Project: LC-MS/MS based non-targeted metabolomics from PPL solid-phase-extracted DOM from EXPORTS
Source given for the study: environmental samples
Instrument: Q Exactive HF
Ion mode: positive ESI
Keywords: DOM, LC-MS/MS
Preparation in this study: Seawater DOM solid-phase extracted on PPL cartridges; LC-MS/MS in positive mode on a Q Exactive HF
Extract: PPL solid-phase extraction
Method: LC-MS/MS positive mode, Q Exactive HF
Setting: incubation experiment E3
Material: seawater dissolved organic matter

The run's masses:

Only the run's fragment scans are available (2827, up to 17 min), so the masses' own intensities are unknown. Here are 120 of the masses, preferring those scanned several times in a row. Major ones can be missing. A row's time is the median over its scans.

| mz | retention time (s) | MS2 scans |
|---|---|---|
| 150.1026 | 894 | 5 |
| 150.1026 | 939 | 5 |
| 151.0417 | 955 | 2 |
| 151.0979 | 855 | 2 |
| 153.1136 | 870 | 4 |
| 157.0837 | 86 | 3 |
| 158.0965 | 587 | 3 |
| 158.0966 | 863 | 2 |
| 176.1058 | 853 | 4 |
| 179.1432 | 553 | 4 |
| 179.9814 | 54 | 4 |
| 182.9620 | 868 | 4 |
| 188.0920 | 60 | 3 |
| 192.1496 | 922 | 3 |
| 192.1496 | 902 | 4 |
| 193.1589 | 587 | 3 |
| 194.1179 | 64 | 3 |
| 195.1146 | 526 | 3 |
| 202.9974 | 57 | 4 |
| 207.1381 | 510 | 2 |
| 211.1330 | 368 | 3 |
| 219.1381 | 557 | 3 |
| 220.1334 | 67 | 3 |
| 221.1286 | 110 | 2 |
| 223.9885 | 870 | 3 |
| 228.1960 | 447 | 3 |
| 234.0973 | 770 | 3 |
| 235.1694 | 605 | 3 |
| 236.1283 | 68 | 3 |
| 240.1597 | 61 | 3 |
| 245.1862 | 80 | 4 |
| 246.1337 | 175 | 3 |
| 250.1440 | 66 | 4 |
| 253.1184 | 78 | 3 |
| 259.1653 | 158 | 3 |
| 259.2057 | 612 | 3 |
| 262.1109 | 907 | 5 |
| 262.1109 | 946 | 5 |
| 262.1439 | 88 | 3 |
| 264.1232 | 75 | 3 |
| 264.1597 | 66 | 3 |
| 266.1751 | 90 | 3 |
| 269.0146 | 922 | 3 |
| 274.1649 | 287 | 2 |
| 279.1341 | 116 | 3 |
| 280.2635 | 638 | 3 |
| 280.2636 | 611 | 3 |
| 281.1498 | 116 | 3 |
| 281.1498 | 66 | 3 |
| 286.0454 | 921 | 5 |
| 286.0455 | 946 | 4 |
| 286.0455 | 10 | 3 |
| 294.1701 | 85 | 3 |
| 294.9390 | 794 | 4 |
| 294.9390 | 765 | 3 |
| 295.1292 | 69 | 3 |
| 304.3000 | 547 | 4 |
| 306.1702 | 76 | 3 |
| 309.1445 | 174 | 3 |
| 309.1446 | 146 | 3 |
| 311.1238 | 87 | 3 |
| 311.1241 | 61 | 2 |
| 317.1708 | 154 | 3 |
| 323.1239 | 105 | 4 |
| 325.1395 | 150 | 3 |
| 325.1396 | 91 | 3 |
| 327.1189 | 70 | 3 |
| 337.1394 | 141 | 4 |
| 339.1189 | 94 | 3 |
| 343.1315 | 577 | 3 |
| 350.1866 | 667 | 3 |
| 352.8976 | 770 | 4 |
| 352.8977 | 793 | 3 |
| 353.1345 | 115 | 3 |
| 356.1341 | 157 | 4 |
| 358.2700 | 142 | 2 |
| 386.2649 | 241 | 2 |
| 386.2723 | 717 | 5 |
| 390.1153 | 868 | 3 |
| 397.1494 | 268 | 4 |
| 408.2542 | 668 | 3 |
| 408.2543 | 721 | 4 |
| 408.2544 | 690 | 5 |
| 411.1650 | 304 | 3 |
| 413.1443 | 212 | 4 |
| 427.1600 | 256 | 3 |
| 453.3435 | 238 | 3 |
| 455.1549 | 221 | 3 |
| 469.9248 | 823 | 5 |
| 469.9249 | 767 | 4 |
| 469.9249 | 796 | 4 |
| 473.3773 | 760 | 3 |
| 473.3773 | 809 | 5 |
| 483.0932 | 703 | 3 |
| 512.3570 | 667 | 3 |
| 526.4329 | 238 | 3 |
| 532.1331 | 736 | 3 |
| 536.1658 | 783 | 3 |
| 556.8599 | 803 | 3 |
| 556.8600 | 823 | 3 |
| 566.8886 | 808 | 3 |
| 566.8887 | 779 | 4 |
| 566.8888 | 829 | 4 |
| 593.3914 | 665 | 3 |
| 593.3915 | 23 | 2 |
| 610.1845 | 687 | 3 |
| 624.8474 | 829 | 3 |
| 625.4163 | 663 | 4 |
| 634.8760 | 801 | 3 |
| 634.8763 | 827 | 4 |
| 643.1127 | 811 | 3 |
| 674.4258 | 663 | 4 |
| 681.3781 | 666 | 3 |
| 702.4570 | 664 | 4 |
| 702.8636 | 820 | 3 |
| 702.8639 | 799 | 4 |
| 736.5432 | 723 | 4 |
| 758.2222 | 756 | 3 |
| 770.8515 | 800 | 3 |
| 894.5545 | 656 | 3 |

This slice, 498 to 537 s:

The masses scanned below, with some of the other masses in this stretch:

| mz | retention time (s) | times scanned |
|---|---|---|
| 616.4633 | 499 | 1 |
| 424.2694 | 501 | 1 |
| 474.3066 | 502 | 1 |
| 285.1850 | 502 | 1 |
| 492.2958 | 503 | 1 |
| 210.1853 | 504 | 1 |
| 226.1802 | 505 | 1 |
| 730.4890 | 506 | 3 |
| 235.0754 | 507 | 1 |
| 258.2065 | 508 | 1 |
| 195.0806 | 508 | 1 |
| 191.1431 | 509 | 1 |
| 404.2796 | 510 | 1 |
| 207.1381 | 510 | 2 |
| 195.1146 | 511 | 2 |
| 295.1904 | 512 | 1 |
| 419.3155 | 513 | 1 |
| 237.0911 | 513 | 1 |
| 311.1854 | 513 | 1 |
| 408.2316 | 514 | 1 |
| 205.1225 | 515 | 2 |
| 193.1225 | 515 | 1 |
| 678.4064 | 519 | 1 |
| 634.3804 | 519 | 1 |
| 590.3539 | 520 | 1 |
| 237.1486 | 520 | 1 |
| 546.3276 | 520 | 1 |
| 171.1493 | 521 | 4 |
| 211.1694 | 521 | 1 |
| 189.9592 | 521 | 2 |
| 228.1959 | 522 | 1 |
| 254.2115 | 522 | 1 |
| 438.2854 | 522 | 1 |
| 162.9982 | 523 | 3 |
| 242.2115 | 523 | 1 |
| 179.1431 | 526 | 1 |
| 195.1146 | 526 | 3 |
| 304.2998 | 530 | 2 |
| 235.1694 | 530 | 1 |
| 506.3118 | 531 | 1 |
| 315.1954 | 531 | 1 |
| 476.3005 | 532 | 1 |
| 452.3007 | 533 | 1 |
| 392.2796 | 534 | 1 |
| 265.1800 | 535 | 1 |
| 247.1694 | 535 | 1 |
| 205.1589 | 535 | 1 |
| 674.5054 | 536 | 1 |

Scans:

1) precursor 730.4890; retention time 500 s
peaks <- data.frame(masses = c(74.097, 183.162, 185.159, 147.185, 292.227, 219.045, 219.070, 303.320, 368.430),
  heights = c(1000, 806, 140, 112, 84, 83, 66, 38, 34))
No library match. Ranked ion formulas (unconfirmed): C42H68NO9+ 0.66. The first would be C42H67NO9 as [M+H]+. Assuming C42H68NO9+: assigned product ions: 292.227 C18H30NO2+, 74.097 C4H12N+.

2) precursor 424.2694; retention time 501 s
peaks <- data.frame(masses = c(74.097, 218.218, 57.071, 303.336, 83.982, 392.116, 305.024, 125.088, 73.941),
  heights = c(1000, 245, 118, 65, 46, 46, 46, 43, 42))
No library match. Ranked ion formulas (unconfirmed): C23H38NO6+ 0.49. Fragments with one fitting formula: 74.097 C4H12N+, 57.071 C4H9+.

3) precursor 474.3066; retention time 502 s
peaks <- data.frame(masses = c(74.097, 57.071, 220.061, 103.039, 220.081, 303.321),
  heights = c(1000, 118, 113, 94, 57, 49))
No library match. Ranked ion formulas (unconfirmed): C24H44NO8+ 0.63. Assuming C24H44NO8+: assigned product ions: 220.081 C8H14NO6+, 220.061 C11H10NO4+, 103.039 C4H7O3+, 57.071 C4H9+.

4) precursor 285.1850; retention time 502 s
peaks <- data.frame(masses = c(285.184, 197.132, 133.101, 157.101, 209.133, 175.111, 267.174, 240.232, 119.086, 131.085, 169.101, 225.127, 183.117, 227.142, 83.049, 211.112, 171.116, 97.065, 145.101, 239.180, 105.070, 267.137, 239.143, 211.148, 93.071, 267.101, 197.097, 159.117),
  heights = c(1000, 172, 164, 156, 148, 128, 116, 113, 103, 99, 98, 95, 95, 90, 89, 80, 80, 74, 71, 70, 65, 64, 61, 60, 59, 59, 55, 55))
Composition C19H25O2+; not identified further. Estimated probability 1.00.
Ranked candidates: Androsta-4,6-diene-3,17-dione, CC12CCC3C(C=CC4=CC(=O)CCC43C)C1CCC2=O as [M+H]+ (0.25); 6beta-hydroxyandrost-4-ene-3,17-dione, CC12CCC3C(CC(O)C4=CC(=O)CCC43C)C1CCC2=O as [M+H-H2O]+ (0.04); CC12CCC3C4(C)CCC(=O)C=C4CCC3(O)C1CCC2=O as [M+H-H2O]+ (0.03); not listed (0.68)
Peaks: 83.049 C5H7O+; 93.071 C7H9+; 97.065 C6H9O+; 105.070 C8H9+; 119.086 C9H11+; 131.085 C10H11+; 133.101 C10H13+; 145.101 C11H13+; 157.101 C12H13+; 159.117 C12H15+; 169.101 C13H13+; 171.116 C13H15+; 175.111 C12H15O+; 183.117 C14H15+; 197.097 C14H13O+ (C5H12O lost); 209.133 C16H17+ (C3H8O2 lost); 211.112 C15H15O+ (C4H10O lost); 225.127 C16H17O+ (C3H8O lost); 239.143 C17H19O+ (C2H6O lost); 239.180 C18H23+ (CH2O2 lost); 285.184 C19H25O2+ precursor

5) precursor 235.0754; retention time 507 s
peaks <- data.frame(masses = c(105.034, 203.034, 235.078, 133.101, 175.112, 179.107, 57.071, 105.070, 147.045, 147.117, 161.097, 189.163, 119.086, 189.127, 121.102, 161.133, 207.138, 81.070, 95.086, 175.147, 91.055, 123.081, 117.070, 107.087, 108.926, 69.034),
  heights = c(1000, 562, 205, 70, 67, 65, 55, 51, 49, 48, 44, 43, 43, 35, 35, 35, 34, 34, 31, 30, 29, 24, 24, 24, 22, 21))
Tentative composition C16H11O2+. A better scan would help confirm this. Estimated probability 0.78.
Peaks: 105.034 C7H5O+; 147.045 C9H7O2+ (C7H4 lost); 235.078 C16H11O2+ precursor

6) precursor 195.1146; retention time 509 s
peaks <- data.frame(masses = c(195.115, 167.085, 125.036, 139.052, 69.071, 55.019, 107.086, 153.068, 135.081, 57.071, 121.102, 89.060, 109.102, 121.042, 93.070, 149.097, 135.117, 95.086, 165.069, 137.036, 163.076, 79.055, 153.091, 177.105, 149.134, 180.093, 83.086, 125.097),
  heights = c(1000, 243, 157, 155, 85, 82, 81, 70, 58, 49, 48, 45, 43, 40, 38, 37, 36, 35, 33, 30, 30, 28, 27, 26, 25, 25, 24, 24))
Likely formula C8H19O3P ([M+H]+, ion C8H20O3P+). Estimated probability 0.76.
Ranked candidates for C8H19O3P [M+H]+: Octylphosphonic acid, CCCCCCCCP(=O)(O)O (0.15); not listed (0.85)
Peaks: 57.071 C4H9+; 69.071 C5H9+; 79.055 C6H7+; 83.086 C6H11+; 93.070 C7H9+; 95.086 C7H11+; 107.086 C8H11+; 109.102 C8H13+; 125.036 C3H10O3P+ (C5H10 lost); 137.036 C4H10O3P+ (C4H10 lost); 139.052 C4H12O3P+ (C4H8 lost); 153.068 C5H14O3P+ (C3H6 lost); 195.115 C8H20O3P+ precursor

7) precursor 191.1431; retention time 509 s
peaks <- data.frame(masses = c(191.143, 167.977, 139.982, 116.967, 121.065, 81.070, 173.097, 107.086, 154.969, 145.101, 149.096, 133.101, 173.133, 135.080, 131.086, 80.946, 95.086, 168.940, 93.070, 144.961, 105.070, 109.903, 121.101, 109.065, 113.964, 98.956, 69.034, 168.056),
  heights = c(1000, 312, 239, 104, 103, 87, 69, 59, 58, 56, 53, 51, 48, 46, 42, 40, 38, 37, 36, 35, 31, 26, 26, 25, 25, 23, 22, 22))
Composition C13H19O+; not identified further.

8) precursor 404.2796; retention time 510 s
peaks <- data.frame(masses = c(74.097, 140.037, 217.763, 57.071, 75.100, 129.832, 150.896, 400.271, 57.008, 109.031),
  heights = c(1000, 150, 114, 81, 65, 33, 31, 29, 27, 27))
Tentative composition C24H38NO4+. Another ion of the same compound would help confirm this. Estimated probability 0.82.
Peaks: 57.071 C4H9+; 74.097 C4H12N+

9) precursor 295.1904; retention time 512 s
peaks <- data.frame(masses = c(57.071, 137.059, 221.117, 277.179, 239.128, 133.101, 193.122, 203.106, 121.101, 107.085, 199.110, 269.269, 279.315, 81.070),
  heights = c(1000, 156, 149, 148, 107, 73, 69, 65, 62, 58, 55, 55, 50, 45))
Tentatively CC(C)(C)C1=CC(O)(CCC(=O)O)C=C(C(C)(C)C)C1=O or a related isomer (C17H26O4, [M+H]+). Estimated probability 0.57.
Ranked candidates for C17H26O4 [M+H]+: CC(C)(C)C1=CC(O)(CCC(=O)O)C=C(C(C)(C)C)C1=O (0.25); not listed (0.75)
Peaks: 57.071 C4H9+; 81.070 C6H9+; 107.085 C8H11+; 121.101 C9H13+; 133.101 C10H13+; 137.059 C8H9O2+; 193.122 C12H17O2+; 239.128 C13H19O4+ (C4H8 lost)

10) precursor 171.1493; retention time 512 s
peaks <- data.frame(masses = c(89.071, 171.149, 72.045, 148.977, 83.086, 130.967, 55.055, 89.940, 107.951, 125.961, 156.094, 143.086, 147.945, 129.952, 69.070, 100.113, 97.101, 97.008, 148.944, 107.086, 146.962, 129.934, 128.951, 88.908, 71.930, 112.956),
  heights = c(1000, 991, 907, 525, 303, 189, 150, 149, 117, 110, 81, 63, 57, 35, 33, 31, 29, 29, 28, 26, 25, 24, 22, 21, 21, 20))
Likely formula C9H18N2O ([M+H]+, ion C9H19N2O+). Estimated probability 0.88.
Ranked candidates for C9H18N2O [M+H]+: 3-Cyclohexyl-1,1-dimethylurea, CN(C)C(=O)NC1CCCCC1 (0.49); not listed (0.51)
Peaks: 55.055 C4H7+; 72.045 C3H6NO+ (C6H13N lost); 83.086 C6H11+ (C3H8N2O lost); 89.071 C3H9N2O+ (C6H10 lost); 171.149 C9H19N2O+ precursor

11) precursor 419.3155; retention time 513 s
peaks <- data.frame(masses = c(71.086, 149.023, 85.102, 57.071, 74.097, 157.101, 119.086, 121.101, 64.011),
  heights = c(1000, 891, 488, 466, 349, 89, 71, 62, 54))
Likely formula C26H42O4 ([M+H]+, ion C26H43O4+). Estimated probability 0.96. Likely class: Benzene and substituted derivatives.
Peaks: 57.071 C4H9+; 71.086 C5H11+; 85.102 C6H13+; 119.086 C9H11+; 121.101 C9H13+; 149.023 C8H5O3+; 157.101 C12H13+

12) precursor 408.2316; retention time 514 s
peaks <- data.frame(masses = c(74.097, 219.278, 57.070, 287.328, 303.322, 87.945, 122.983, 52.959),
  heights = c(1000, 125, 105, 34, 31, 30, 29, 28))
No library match. Ranked ion formulas (unconfirmed): C29H30NO+ 0.37; C21H34N3O3S+ 0.13. Fragments with one fitting formula: 74.097 C4H12N+, 57.070 C4H9+.

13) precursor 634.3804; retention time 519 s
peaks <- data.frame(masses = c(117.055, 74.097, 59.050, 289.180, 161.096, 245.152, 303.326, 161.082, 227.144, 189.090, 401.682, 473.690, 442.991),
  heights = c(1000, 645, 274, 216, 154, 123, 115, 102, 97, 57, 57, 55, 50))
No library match. No formula scored well. Fragments with one fitting formula: 161.096 C11H13O+, 161.082 C7H13O4+, 117.055 C5H9O3+, 74.097 C4H12N+.

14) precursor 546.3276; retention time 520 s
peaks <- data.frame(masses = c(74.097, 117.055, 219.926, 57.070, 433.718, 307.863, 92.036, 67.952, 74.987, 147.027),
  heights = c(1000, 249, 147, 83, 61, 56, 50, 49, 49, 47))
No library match. Ranked ion formulas (unconfirmed): C27H48NO10+ 0.55. Assuming C27H48NO10+: peaks explained: 117.055 C5H9O3+, 57.070 C4H9+.

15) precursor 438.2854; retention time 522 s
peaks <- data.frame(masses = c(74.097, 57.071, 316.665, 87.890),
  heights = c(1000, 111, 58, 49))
Tentative composition C24H40NO6+. A better scan would help confirm this. Estimated probability 0.77.
Peaks: 57.071 C4H9+; 74.097 C4H12N+

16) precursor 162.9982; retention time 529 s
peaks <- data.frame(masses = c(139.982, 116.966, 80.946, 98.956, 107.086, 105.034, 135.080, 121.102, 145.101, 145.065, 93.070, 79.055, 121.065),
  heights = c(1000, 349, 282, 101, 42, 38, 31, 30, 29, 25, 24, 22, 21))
Reads as inorganic or metal-containing ion. A better scan would help confirm this. Estimated probability 0.78.

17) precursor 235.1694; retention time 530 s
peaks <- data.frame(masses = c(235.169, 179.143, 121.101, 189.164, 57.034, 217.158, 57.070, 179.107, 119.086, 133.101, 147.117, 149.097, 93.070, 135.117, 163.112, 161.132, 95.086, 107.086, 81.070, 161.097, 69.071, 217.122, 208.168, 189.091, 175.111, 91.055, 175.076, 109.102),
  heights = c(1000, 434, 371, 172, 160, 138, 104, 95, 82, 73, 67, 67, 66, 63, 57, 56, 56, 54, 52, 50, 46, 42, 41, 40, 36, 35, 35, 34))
Likely formula C15H22O2 ([M+H]+, ion C15H23O2+). Estimated probability 0.87.
Peaks: 57.034 C3H5O+; 57.070 C4H9+; 69.071 C5H9+; 81.070 C6H9+; 91.055 C7H7+; 93.070 C7H9+; 95.086 C7H11+; 107.086 C8H11+; 109.102 C8H13+; 119.086 C9H11+; 121.101 C9H13+; 133.101 C10H13+; 135.117 C10H15+; 147.117 C11H15+ (C4H8O2 lost); 149.097 C10H13O+ (C5H10O lost); 161.097 C11H13O+ (C4H10O lost); 161.132 C12H17+ (C3H6O2 lost); 163.112 C11H15O+ (C4H8O lost); 179.107 C11H15O2+ (C4H8 lost); 179.143 C12H19O+ (C3H4O lost); 189.164 C14H21+ (CH2O2 lost); 217.158 C15H21O+ (H2O lost); 235.169 C15H23O2+ precursor

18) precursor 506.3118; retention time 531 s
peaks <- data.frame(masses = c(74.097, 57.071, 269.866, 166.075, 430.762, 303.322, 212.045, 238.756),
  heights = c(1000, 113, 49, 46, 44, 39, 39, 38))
Tentative composition C28H44NO7+. Another ion of the same compound would help confirm this. Estimated probability 0.67.
Peaks: 57.071 C4H9+; 74.097 C4H12N+

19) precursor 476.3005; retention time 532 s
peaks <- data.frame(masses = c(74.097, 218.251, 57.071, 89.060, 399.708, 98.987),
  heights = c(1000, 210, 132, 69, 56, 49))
Composition C27H42NO6+; not identified further. A better scan would help confirm this. Estimated probability 0.92.
Peaks: 57.071 C4H9+

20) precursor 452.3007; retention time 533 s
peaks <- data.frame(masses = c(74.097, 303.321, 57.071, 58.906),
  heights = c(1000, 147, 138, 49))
Composition C25H42NO6+; not identified further. A better scan would help confirm this. Estimated probability 0.91.
Peaks: 57.071 C4H9+; 74.097 C4H12N+

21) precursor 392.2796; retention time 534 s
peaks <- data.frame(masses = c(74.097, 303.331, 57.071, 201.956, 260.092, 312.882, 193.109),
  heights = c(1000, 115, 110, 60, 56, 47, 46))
Tentative composition C23H38NO4+. Estimated probability 0.66.
Ranked candidates for C23H37NO4 [M+H]+: methyl 4-[11-(butylamino)-11-oxoundecoxy]benzoate, CCCCNC(=O)CCCCCCCCCCOc1ccc(C(=O)OC)cc1 (0.21); CCN(CC)C(=O)C1CCC2C3CCC(=O)C(C)(CCC(=O)O)C3CCC12C (0.13); not listed (0.66)
Peaks: 57.071 C4H9+; 74.097 C4H12N+

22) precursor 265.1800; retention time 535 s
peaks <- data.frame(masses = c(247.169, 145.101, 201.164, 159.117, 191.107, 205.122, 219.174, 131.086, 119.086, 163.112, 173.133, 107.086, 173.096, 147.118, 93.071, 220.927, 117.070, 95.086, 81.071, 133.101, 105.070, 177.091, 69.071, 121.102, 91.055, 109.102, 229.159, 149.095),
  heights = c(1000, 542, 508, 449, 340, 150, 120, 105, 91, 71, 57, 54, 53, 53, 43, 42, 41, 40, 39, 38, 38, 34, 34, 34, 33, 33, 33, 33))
Likely formula C16H24O3 ([M+H]+, ion C16H25O3+). Estimated probability 0.90.
Peaks: 93.071 C7H9+; 107.086 C8H11+; 117.070 C9H9+; 119.086 C9H11+; 131.086 C10H11+; 145.101 C11H13+; 147.118 C11H15+; 159.117 C12H15+; 163.112 C11H15O+; 173.133 C13H17+ (C3H8O3 lost); 191.107 C12H15O2+ (C4H10O lost); 201.164 C15H21+ (CH2O2 + H2O lost); 205.122 C13H17O2+ (C3H8O lost); 219.174 C15H23O+ (CH2O2 lost); 247.169 C16H23O2+ (H2O lost)

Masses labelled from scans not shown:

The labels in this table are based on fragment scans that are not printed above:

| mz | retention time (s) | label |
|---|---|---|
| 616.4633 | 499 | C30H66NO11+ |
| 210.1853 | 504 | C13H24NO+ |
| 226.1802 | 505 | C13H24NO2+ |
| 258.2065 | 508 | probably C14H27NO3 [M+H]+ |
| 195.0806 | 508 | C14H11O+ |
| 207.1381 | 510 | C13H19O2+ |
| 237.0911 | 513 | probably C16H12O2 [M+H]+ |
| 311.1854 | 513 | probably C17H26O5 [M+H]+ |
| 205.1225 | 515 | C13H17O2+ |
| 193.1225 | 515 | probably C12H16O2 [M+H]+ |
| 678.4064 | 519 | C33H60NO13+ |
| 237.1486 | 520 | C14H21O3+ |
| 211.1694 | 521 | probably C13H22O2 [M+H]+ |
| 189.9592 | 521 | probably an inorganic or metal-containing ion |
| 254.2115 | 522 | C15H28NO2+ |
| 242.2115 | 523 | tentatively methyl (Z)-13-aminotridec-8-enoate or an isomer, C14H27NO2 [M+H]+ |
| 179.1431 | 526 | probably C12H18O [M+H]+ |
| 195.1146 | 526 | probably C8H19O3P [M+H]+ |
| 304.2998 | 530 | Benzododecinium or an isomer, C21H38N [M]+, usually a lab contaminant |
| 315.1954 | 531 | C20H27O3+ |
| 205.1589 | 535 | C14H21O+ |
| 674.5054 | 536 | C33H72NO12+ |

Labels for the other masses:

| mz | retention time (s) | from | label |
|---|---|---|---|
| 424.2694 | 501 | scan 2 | no label |
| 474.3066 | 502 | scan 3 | no label |
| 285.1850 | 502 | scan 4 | C19H25O2+ |
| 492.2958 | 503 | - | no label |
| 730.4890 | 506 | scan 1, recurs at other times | no label (perhaps background, or a peak's tail) |
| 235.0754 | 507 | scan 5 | tentatively C16H11O2+ |
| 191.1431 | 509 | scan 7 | probably C13H19O+ |
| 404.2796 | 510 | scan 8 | tentatively C24H38NO4+ |
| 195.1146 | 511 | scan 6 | probably C8H19O3P [M+H]+ |
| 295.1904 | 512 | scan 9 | tentatively CC(C)(C)C1=CC(O)(CCC(=O)O)C=C(C(C)(C)C)C1=O or an isomer, C17H26O4 [M+H]+, usually a lab contaminant |
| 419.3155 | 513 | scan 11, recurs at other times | probably C26H42O4 [M+H]+ (perhaps background, or a peak's tail) |
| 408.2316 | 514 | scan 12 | no label |
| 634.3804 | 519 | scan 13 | no label |
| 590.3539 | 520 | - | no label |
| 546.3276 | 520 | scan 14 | no label |
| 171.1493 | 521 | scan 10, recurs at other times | probably C9H18N2O [M+H]+ (perhaps background, or a peak's tail) |
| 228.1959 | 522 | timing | probably [M+NH4]+ of the molecule that gives 211.1694 (C13H22O2) |
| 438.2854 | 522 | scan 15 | tentatively C24H40NO6+ |
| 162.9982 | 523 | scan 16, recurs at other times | probably an inorganic or metal-containing ion (perhaps background, or a peak's tail) |
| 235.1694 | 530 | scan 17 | probably C15H22O2 [M+H]+ |
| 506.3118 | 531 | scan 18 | tentatively C28H44NO7+ |
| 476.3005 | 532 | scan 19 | probably C27H42NO6+ |
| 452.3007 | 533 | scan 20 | probably C25H42NO6+ |
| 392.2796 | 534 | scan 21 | tentatively C23H38NO4+ |
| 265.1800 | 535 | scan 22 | probably C16H24O3 [M+H]+ |
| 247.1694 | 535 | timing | probably [M+H-H2O]+ of the molecule that gives 265.1800 (C16H24O3) |

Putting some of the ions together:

- At 521 s, 2 masses probably come from one molecule, C13H22O2: 211.1694 [M+H]+ and 228.1959 [M+NH4]+.
- At 535 s, 2 masses probably come from one molecule, C16H24O3: 265.1800 [M+H]+ and 247.1694 [M+H-H2O]+.